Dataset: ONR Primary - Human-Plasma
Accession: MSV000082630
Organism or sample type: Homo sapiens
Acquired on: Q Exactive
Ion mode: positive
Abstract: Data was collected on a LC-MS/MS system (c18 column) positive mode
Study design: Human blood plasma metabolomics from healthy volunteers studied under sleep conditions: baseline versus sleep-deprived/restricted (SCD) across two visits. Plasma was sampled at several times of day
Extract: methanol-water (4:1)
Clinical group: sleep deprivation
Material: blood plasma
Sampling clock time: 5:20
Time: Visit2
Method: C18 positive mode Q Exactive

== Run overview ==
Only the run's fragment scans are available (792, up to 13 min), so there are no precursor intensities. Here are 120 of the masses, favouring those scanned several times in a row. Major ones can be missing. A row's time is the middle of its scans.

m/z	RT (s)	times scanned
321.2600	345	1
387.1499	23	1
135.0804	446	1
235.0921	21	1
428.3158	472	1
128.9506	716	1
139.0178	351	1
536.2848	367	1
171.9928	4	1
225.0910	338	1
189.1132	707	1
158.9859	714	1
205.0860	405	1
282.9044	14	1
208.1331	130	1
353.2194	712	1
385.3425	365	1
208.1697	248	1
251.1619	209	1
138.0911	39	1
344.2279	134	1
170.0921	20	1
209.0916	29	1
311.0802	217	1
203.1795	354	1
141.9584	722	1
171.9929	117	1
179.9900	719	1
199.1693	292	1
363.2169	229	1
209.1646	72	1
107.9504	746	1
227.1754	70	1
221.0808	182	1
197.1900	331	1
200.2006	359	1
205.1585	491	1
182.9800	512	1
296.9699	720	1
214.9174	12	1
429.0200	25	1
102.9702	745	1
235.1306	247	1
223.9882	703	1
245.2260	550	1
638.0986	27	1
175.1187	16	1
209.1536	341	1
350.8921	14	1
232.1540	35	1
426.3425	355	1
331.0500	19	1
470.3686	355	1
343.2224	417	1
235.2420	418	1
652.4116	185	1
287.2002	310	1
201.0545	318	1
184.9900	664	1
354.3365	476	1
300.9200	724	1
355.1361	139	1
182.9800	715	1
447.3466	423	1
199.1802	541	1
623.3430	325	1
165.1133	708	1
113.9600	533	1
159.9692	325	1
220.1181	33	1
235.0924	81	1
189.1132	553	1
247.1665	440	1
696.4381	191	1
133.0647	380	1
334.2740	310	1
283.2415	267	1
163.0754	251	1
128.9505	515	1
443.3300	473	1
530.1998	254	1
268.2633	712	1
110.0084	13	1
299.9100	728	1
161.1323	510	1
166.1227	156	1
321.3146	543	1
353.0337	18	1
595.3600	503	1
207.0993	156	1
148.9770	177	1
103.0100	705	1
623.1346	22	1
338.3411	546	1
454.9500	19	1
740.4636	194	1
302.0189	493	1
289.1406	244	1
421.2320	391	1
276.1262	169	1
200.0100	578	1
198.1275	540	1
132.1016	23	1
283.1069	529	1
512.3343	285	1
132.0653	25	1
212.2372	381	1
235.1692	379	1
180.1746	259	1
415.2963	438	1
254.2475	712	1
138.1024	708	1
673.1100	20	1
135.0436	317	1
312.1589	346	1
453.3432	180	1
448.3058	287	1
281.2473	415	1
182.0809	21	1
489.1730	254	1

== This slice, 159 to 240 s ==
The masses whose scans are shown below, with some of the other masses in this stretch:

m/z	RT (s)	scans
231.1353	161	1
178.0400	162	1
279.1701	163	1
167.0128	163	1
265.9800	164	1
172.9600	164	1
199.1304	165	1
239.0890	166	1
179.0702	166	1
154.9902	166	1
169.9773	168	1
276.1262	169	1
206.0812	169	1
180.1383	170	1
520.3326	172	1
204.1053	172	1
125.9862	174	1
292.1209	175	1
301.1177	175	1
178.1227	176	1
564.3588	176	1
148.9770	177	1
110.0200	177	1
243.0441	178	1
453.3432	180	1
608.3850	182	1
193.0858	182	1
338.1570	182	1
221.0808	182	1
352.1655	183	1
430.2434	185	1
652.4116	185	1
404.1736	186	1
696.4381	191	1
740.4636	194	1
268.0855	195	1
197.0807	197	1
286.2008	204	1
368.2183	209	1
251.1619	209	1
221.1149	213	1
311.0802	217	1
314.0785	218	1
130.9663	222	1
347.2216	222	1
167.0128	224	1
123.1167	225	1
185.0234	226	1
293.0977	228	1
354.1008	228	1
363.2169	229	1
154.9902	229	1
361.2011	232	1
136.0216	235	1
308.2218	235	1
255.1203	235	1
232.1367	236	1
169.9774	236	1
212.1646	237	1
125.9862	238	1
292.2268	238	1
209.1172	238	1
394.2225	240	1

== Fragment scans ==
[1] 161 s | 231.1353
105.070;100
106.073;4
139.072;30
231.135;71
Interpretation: Tentatively 2-N-[(2-methylphenyl)methyl]-1,3,5-triazine-2,4,6-triamine, Cc1ccccc1CNc1nc(N)nc(N)n1 (C11H14N6, [M+H]+). (p = 0.51). Likely class: Benzene and substituted derivatives.
Structure candidates for C11H14N6 [M+H]+, most likely first:
  0.51 2-N-[(2-methylphenyl)methyl]-1,3,5-triazine-2,4,6-triamine, Cc1ccccc1CNc1nc(N)nc(N)n1
  0.04 2-N-[(4-methylphenyl)methyl]-1,3,5-triazine-2,4,6-triamine, Cc1ccc(CNc2nc(N)nc(N)n2)cc1
  0.45 not listed

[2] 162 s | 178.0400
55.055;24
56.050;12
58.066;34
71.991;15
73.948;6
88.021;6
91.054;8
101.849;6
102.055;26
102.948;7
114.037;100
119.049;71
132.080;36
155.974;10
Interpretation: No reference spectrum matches. Formula: undetermined. By mass alone: 102.055 C4H8NO2+, 91.054 C7H7+, 58.066 C3H8N+, 56.050 C3H6N+.

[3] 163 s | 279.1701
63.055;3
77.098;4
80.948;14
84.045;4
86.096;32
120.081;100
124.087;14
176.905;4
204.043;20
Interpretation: [M+H]+ of C15H22N2O3; a weak lead is H-Leu-Phe-OH, CC(C)CC(N)C(=O)NC(Cc1ccccc1)C(=O)O or something close to it. (p = 0.63).
Fragment ions:
  86.096 C5H12N+
  120.081 C8H10N+
Structure candidates for C15H22N2O3 [M+H]+, most likely first:
  0.10 H-Leu-Phe-OH, CC(C)CC(N)C(=O)NC(Cc1ccccc1)C(=O)O
  0.06 H-Phe-Leu-OH, CC(C)CC(NC(=O)C(N)Cc1ccccc1)C(=O)O
  0.05 H-Ile-Phe, CCC(C)C(N)C(=O)NC(Cc1ccccc1)C(=O)O
  0.79 not listed

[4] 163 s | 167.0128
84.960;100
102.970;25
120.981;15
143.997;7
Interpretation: Likely inorganic or metal-containing ion. (p = 0.80)

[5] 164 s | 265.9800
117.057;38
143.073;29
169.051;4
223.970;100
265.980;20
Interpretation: Ion C11H9BrNO2+, likely [M+H]+ of C11H8BrNO2; structure open. (p = 0.72).
Fragment ions:
  117.057 C8H7N+•
  143.073 C10H9N+•
  223.970 C9H7BrNO+
  265.980 C11H9BrNO2+ precursor

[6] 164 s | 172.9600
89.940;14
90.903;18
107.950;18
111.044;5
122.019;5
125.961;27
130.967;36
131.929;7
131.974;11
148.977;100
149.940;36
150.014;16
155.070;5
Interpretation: Likely inorganic or metal-containing ion. (p = 0.80)

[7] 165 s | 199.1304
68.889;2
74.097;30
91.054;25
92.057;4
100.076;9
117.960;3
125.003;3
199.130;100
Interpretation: Tentative composition C14H16N+. What was isolated is the M+1 isotope of that ion.

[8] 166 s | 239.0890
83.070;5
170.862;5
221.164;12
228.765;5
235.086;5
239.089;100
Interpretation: Tentative composition C10H16NaO5+. This ion alone may not settle the call.

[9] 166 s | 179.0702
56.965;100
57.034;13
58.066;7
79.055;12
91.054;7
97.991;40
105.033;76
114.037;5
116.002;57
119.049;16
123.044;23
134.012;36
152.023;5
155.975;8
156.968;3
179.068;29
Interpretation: Tentative composition C10H11O3+. The call may need more than this one scan.

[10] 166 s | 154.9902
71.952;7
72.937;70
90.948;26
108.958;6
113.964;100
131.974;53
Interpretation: Likely inorganic or metal-containing ion. (p = 0.80)

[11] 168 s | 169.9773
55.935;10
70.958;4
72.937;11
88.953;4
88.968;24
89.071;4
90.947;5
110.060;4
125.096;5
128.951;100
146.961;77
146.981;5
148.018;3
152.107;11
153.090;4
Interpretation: Likely inorganic or metal-containing ion. (p = 0.80)

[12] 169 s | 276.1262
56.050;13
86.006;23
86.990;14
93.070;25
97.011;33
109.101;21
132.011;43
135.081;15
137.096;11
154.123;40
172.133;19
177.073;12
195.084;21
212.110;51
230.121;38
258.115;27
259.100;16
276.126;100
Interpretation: Tentatively 2-(7-carboxyheptyl)-1,3-thiazolidine-4-carboxylic acid, O=C(O)CCCCCCCC1NC(C(=O)O)CS1 (C12H21NO4S, [M+H]+). (p = 0.68). Likely class: Carboxylic acids and derivatives.
Fragment ions:
  56.050 C3H6N+
  86.006 C3H4NS+
  86.990 C3H3OS+
  93.070 C7H9+
  97.011 C5H5S+
  109.101 C8H13+
  132.011 C4H6NO2S+
  135.081 C9H11O+
  137.096 C9H13O+
  154.123 C9H16NO+
  172.133 C9H18NO2+
  177.073 C11H13S+
  195.084 C11H15OS+
  212.110 C11H18NOS+
  230.121 C11H20NO2S+
  258.115 C12H20NO3S+
  259.100 C12H19O4S+
  276.126 C12H22NO4S+ precursor
Structure candidates for C12H21NO4S [M+H]+, most likely first:
  0.68 2-(7-carboxyheptyl)-1,3-thiazolidine-4-carboxylic acid, O=C(O)CCCCCCCC1NC(C(=O)O)CS1
  0.32 not listed

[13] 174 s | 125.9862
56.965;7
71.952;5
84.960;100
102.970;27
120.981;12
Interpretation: Probably not a sample metabolite as such: calcium adduct ion, CaC3H4NO2+. (p = 0.65)

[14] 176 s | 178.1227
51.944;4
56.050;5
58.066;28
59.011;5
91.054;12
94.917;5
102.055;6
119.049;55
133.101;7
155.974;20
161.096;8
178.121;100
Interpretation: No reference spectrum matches. Formula: undetermined. Precursor loses NH3 to 161.096, CH3NO to 133.101, C3H9N to 119.049. By mass alone: 133.101 C10H13+, 91.054 C7H7+, 58.066 C3H8N+, 56.050 C3H6N+. Commonly read as 91.054 (benzyl or tropylium), though other structures fit.

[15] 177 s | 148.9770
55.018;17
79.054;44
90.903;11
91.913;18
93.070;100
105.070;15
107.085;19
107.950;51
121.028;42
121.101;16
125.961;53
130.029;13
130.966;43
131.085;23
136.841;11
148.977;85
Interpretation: Probably not a sample metabolite as such: iron adduct ion, FeC2H7NO3+. (p = 0.97)

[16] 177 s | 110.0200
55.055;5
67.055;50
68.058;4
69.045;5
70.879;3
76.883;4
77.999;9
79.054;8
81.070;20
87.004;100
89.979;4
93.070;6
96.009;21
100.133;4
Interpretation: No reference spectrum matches. Formula: undetermined.

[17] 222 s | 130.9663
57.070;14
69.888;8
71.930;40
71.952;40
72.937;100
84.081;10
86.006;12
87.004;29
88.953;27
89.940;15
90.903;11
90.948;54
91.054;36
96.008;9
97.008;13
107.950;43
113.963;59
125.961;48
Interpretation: Likely inorganic or metal-containing ion. (p = 0.80)

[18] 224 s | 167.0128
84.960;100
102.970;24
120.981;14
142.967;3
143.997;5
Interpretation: Likely inorganic or metal-containing ion. (p = 0.80)

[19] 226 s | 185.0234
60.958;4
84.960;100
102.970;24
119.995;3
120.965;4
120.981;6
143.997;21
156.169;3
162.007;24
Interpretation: Probably not a sample metabolite as such: calcium adduct ion, CaC5H9N2O3+. (p = 0.93)

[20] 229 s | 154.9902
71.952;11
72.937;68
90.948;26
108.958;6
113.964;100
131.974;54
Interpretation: Likely inorganic or metal-containing ion. (p = 0.80)

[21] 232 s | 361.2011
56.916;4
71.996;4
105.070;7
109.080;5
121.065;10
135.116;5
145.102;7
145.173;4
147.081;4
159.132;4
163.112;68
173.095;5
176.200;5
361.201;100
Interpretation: Tentatively Cortisone, CC12CCC(=O)C=C1CCC1C2C(=O)CC2(C)C1CCC2(O)C(=O)CO (C21H28O5, [M+H]+). (p = 0.64). Likely class: Steroids and steroid derivatives.
Fragment ions:
  105.070 C8H9+
  121.065 C8H9O+
  135.116 C10H15+
  145.102 C11H13+
  147.081 C10H11O+
  163.112 C11H15O+
  173.095 C12H13O+
  361.201 C21H29O5+ precursor
Structure candidates for C21H28O5 [M+H]+, most likely first:
  0.64 Cortisone, CC12CCC(=O)C=C1CCC1C2C(=O)CC2(C)C1CCC2(O)C(=O)CO
  0.36 not listed

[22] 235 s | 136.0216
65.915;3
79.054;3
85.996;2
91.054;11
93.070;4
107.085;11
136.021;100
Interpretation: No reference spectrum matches. Formula: undetermined.

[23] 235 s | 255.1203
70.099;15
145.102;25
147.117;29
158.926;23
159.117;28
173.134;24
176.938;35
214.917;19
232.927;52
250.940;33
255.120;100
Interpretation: Likely inorganic or metal-containing ion. This scan alone may not settle the call. (p = 0.78)

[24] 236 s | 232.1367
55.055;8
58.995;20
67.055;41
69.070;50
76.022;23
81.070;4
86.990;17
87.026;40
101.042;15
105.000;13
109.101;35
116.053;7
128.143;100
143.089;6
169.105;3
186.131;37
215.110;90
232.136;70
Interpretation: [M+H]+ of C11H21NO2S, probably 2-heptyl-1,3-thiazolidine-4-carboxylic acid, CCCCCCCC1NC(C(=O)O)CS1. (p = 0.71). Likely class: Carboxylic acids and derivatives.
Fragment ions:
  55.055 C4H7+
  58.995 C2H3S+
  67.055 C5H7+
  69.070 C5H9+
  76.022 C2H6NS+
  81.070 C6H9+
  86.990 C3H3OS+
  87.026 C4H7S+
  101.042 C5H9S+
  105.000 C3H5O2S+
  109.101 C8H13+
  116.053 C5H10NS+
  128.143 C8H18N+
  143.089 C8H15S+
  186.131 C10H20NS+
  215.110 C11H19O2S+
  232.136 C11H22NO2S+ precursor
Structure candidates for C11H21NO2S [M+H]+, most likely first:
  0.71 2-heptyl-1,3-thiazolidine-4-carboxylic acid, CCCCCCCC1NC(C(=O)O)CS1
  0.03 2-heptan-3-yl-1,3-thiazolidine-4-carboxylic acid, CCCCC(CC)C1NC(C(=O)O)CS1
  0.26 not listed

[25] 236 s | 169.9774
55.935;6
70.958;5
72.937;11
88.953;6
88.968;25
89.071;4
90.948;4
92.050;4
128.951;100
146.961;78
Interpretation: Likely inorganic or metal-containing ion. (p = 0.80)

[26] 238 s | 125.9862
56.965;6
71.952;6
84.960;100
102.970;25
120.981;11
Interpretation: Probably not a sample metabolite as such: calcium adduct ion, CaC3H4NO2+. (p = 0.65)

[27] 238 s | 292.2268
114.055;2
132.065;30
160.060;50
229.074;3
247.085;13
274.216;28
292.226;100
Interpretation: Tentative composition C18H30NO2+.

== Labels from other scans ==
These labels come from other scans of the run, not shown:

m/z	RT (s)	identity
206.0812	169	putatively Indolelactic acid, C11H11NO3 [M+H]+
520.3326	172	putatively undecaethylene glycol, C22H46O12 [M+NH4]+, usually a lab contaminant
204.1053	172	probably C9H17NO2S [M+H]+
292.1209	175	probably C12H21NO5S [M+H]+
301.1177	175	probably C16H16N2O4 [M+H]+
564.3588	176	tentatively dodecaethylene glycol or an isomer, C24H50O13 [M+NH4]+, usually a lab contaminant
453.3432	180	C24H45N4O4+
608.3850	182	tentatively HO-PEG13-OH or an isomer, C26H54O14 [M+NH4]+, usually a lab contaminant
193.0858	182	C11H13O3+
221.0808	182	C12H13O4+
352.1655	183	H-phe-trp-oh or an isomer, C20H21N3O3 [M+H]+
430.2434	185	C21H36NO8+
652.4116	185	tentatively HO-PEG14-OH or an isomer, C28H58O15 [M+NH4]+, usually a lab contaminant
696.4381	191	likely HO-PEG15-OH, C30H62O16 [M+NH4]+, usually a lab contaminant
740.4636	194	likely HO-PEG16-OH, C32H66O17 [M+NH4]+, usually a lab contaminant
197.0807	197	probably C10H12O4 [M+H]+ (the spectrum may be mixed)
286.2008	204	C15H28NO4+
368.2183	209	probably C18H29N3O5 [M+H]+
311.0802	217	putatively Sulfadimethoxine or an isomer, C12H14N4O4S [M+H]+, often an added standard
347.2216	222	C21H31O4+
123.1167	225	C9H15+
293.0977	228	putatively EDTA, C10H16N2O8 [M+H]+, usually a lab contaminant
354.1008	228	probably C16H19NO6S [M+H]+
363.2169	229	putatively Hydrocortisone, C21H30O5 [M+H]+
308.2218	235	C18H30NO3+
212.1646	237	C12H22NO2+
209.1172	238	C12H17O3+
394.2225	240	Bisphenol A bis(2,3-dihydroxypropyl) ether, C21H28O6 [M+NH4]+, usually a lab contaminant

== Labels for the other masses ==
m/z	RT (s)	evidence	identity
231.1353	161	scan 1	tentatively 2-N-[(2-methylphenyl)methyl]-1,3,5-triazine-2,4,6-triamine, C11H14N6 [M+H]+
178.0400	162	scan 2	unknown
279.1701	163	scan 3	tentatively H-Leu-Phe-OH or an isomer, C15H22N2O3 [M+H]+
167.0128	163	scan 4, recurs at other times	probably an inorganic or metal-containing ion (perhaps background, or a peak's tail)
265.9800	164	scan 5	probably C11H8BrNO2 [M+H]+
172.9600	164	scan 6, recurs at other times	probably an inorganic or metal-containing ion (perhaps background, or a peak's tail)
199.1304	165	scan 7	perhaps an isotope peak of C14H16N+
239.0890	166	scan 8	tentatively C10H16NaO5+
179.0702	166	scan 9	tentatively C10H11O3+
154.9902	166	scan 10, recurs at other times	probably an inorganic or metal-containing ion (perhaps background, or a peak's tail)
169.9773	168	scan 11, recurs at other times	probably an inorganic or metal-containing ion (perhaps background, or a peak's tail)
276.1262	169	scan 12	tentatively 2-(7-carboxyheptyl)-1,3-thiazolidine-4-carboxylic acid, C12H21NO4S [M+H]+
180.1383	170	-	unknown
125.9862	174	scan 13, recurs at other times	probably a calcium adduct ion (perhaps background, or a peak's tail)
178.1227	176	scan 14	unknown
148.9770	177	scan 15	probably an iron adduct ion
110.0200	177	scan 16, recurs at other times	unknown (perhaps background, or a peak's tail)
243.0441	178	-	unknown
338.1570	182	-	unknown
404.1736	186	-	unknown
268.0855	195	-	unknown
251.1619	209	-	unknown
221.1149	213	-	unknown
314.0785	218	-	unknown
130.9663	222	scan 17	probably an inorganic or metal-containing ion
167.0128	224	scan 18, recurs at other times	probably an inorganic or metal-containing ion (perhaps background, or a peak's tail)
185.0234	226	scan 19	probably a calcium adduct ion
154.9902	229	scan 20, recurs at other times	probably an inorganic or metal-containing ion (perhaps background, or a peak's tail)
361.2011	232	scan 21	tentatively Cortisone, C21H28O5 [M+H]+
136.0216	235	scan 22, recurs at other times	unknown (perhaps background, or a peak's tail)
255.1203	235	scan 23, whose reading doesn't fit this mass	unknown
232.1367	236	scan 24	likely 2-heptyl-1,3-thiazolidine-4-carboxylic acid, C11H21NO2S [M+H]+
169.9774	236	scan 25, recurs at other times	probably an inorganic or metal-containing ion (perhaps background, or a peak's tail)
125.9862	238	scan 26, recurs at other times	probably a calcium adduct ion (perhaps background, or a peak's tail)
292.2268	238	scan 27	tentatively C18H30NO2+